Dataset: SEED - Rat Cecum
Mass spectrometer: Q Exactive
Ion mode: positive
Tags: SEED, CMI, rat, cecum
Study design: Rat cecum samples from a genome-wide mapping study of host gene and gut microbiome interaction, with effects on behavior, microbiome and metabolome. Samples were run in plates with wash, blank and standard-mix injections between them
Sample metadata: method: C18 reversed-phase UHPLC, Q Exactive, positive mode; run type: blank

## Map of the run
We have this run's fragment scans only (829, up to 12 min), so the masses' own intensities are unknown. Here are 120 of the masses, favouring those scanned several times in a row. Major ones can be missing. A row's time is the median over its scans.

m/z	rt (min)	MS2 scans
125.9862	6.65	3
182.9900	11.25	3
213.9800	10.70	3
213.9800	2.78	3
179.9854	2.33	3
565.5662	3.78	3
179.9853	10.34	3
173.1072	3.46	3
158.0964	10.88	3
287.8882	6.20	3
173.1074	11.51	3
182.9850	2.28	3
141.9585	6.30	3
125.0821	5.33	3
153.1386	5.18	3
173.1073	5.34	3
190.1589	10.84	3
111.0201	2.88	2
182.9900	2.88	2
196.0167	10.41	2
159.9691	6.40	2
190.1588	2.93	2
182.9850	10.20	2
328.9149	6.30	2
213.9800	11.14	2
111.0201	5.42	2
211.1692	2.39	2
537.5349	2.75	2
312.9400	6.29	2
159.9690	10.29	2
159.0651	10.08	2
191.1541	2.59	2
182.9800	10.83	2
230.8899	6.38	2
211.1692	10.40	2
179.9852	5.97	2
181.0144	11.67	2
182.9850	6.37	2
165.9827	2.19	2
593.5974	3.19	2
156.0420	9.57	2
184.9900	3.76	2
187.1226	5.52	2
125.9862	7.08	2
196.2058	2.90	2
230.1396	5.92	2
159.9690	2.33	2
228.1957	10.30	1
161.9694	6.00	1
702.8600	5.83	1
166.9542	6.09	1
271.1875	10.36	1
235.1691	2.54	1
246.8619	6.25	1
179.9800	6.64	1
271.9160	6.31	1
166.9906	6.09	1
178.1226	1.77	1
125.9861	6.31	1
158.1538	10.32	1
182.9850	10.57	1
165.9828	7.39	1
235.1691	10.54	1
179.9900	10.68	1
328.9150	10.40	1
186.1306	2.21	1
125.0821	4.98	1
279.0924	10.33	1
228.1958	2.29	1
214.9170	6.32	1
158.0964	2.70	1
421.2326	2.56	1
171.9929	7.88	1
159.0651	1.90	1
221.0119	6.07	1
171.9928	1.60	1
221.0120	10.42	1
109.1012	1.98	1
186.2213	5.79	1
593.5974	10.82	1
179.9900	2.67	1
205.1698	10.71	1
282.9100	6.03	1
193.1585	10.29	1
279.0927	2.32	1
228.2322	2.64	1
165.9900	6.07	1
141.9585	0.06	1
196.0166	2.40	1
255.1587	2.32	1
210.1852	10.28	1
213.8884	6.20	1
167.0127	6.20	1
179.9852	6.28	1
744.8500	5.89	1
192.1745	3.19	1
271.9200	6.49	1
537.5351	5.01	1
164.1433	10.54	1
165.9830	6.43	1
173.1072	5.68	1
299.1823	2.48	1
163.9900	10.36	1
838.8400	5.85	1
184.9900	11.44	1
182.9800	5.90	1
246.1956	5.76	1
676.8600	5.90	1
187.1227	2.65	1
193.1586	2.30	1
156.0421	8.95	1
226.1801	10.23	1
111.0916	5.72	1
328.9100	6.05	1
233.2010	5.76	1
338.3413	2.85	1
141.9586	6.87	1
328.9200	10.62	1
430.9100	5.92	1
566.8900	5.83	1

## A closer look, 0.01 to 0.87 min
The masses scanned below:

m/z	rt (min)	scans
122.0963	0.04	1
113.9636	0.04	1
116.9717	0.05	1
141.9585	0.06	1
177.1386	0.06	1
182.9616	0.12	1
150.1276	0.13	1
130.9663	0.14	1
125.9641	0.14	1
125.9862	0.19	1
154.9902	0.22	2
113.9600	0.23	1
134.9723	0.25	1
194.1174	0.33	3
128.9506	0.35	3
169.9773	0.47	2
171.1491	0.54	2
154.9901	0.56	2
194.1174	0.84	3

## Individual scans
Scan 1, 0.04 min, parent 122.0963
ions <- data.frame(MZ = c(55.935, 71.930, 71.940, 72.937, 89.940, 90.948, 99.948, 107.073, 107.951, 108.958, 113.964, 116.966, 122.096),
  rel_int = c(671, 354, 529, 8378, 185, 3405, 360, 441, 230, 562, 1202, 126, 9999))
Tentative composition C8H12N+. Much of the strong signal is not assigned to this ion.

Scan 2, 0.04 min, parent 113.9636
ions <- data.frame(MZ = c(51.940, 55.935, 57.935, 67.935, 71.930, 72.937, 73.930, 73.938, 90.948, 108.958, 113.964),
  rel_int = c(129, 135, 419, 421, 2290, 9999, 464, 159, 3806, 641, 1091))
Likely inorganic or metal-containing ion.

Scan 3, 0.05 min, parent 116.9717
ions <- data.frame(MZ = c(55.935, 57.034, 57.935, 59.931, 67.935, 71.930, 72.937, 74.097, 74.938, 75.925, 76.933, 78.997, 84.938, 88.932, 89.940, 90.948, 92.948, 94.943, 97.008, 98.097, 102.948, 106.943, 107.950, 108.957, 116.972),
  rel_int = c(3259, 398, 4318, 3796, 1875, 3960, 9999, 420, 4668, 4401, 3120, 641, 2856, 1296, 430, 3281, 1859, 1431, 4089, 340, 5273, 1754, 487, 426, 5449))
Likely inorganic or metal-containing ion.

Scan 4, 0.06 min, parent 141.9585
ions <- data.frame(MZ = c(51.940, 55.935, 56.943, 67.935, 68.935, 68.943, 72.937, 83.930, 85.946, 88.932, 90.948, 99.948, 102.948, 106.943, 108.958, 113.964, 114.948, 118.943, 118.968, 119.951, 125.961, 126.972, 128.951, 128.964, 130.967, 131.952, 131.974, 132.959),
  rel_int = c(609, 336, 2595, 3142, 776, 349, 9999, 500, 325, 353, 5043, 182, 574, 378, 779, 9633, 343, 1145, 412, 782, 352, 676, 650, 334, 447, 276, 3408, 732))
Likely inorganic or metal-containing ion.

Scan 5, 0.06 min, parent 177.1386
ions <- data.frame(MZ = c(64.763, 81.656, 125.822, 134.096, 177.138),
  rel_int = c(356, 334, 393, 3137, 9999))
Likely formula C11H16N2 ([M+H]+, ion C11H17N2+). This scan alone may not settle the call.

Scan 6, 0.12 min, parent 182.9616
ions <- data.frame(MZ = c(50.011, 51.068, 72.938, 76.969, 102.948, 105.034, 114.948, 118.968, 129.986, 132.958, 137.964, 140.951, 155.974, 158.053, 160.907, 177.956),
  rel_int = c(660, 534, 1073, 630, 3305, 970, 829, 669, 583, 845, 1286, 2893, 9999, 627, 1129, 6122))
Likely inorganic or metal-containing ion.

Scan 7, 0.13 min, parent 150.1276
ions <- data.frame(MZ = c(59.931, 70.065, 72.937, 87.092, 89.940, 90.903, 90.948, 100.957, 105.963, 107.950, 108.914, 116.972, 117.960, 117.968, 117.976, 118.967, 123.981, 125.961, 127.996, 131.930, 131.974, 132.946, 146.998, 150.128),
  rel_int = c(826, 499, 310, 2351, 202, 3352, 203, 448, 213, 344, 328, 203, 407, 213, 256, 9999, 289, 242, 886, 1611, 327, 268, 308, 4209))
Tentative composition C10H16N+. Much of the strong signal is not assigned to this ion.

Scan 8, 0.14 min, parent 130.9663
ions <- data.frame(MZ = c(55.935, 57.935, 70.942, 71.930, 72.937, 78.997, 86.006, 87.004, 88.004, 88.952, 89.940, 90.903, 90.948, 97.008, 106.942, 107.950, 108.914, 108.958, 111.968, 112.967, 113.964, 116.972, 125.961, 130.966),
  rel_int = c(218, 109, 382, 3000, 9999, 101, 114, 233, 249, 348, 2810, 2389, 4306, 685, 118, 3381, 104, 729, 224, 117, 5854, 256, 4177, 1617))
Likely inorganic or metal-containing ion.

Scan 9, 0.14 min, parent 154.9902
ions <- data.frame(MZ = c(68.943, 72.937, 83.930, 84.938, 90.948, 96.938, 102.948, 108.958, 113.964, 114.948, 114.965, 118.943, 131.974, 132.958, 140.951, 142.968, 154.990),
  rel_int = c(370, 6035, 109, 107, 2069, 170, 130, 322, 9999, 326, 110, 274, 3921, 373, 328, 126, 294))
Likely inorganic or metal-containing ion.

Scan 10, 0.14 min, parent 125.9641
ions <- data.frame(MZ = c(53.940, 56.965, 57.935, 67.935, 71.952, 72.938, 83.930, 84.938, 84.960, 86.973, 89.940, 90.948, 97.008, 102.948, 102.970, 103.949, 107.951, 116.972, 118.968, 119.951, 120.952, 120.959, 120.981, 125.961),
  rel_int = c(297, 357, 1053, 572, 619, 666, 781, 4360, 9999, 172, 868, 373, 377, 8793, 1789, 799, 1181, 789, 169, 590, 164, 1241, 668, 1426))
Likely inorganic or metal-containing ion.

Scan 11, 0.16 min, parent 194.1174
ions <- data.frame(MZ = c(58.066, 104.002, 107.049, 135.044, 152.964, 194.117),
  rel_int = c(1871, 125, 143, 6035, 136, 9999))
Mass differences fit C3H9N to 135.044. Assigned ions: 135.044 C8H7O2+, 58.066 C3H8N+. Tentatively (4-carboxyphenyl)methyl-trimethylazanium, C[N+](C)(C)Cc1ccc(C(=O)O)cc1 or a related isomer (C11H16NO2, [M]+).
Structure candidates for C11H16NO2 [M]+, most likely first: 0.35 (4-carboxyphenyl)methyl-trimethylazanium, C[N+](C)(C)Cc1ccc(C(=O)O)cc1; 0.06 (3-carboxyphenyl)methyl-trimethylazanium, C[N+](C)(C)Cc1cccc(C(=O)O)c1; 0.59 not listed

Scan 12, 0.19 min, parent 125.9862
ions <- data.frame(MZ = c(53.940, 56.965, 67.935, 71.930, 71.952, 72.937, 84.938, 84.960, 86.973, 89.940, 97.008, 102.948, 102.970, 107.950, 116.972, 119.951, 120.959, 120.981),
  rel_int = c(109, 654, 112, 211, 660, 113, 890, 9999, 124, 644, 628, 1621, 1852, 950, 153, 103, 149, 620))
Likely inorganic or metal-containing ion.

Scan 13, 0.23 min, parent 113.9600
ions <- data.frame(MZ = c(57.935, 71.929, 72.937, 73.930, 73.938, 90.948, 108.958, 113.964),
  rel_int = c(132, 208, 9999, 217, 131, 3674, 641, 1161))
Likely inorganic or metal-containing ion.

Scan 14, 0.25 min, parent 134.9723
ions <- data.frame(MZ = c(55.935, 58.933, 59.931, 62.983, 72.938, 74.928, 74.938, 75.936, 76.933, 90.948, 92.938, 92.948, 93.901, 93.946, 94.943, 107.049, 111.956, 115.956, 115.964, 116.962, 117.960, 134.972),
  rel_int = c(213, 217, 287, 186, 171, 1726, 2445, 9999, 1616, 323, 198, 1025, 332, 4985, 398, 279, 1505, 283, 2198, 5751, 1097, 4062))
Likely inorganic or metal-containing ion.

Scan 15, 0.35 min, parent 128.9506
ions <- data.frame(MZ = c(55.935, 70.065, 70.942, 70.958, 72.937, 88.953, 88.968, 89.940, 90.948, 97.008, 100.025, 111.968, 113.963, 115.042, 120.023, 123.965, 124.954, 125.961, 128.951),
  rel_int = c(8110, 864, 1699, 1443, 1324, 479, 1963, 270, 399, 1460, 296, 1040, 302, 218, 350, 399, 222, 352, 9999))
Likely inorganic or metal-containing ion.

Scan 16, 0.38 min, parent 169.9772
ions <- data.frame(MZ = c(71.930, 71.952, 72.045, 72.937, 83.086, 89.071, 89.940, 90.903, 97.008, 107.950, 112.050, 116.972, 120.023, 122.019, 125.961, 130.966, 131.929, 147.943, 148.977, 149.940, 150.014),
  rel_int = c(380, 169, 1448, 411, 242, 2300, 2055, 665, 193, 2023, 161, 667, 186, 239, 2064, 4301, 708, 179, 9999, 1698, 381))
Likely inorganic or metal-containing ion.

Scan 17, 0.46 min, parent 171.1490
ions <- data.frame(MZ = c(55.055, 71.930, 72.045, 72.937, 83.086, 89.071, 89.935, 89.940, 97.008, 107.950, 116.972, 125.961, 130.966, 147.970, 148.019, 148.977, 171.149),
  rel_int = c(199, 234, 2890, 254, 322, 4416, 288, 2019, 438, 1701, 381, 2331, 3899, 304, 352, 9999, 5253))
Tentative composition C9H19N2O+. Much of the strong signal is not assigned to this ion.

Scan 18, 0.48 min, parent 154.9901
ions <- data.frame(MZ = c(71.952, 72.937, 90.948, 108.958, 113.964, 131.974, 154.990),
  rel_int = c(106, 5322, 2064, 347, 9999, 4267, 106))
Likely inorganic or metal-containing ion.

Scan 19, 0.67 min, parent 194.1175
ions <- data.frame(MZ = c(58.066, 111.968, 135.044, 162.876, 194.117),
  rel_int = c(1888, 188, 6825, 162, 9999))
Mass differences fit C3H9N to 135.044. Tentatively (4-carboxyphenyl)methyl-trimethylazanium, C[N+](C)(C)Cc1ccc(C(=O)O)cc1 or a related isomer (C11H16NO2, [M]+).
Structure candidates for C11H16NO2 [M]+, most likely first: 0.35 (4-carboxyphenyl)methyl-trimethylazanium, C[N+](C)(C)Cc1ccc(C(=O)O)cc1; 0.06 (3-carboxyphenyl)methyl-trimethylazanium, C[N+](C)(C)Cc1cccc(C(=O)O)c1; 0.59 not listed

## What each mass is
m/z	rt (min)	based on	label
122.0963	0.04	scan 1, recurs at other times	tentatively C8H12N+ (the spectrum may be mixed) (perhaps background, or a peak's tail)
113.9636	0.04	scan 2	probably an inorganic or metal-containing ion
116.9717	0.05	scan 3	probably an inorganic or metal-containing ion
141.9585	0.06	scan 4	probably an inorganic or metal-containing ion
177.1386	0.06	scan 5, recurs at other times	probably C11H16N2 [M+H]+ (perhaps background, or a peak's tail)
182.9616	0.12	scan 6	probably an inorganic or metal-containing ion
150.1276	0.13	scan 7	tentatively C10H16N+ (the spectrum may be mixed)
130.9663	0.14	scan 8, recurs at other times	probably an inorganic or metal-containing ion (perhaps background, or a peak's tail)
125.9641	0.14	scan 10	probably an inorganic or metal-containing ion
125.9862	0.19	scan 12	probably an inorganic or metal-containing ion
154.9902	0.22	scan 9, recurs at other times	probably an inorganic or metal-containing ion (perhaps background, or a peak's tail)
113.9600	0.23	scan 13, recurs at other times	probably an inorganic or metal-containing ion (perhaps background, or a peak's tail)
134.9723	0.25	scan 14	probably an inorganic or metal-containing ion
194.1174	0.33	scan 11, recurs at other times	tentatively (4-carboxyphenyl)methyl-trimethylazanium or an isomer, C11H16NO2 [M]+, usually a lab contaminant (perhaps background, or a peak's tail)
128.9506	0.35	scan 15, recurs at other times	probably an inorganic or metal-containing ion (perhaps background, or a peak's tail)
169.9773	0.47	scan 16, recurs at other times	probably an inorganic or metal-containing ion (perhaps background, or a peak's tail)
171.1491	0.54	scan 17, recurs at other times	tentatively C9H19N2O+ (the spectrum may be mixed) (perhaps background, or a peak's tail)
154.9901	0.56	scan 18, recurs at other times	probably an inorganic or metal-containing ion (perhaps background, or a peak's tail)
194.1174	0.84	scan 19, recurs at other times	tentatively (4-carboxyphenyl)methyl-trimethylazanium or an isomer, C11H16NO2 [M]+, usually a lab contaminant (perhaps background, or a peak's tail)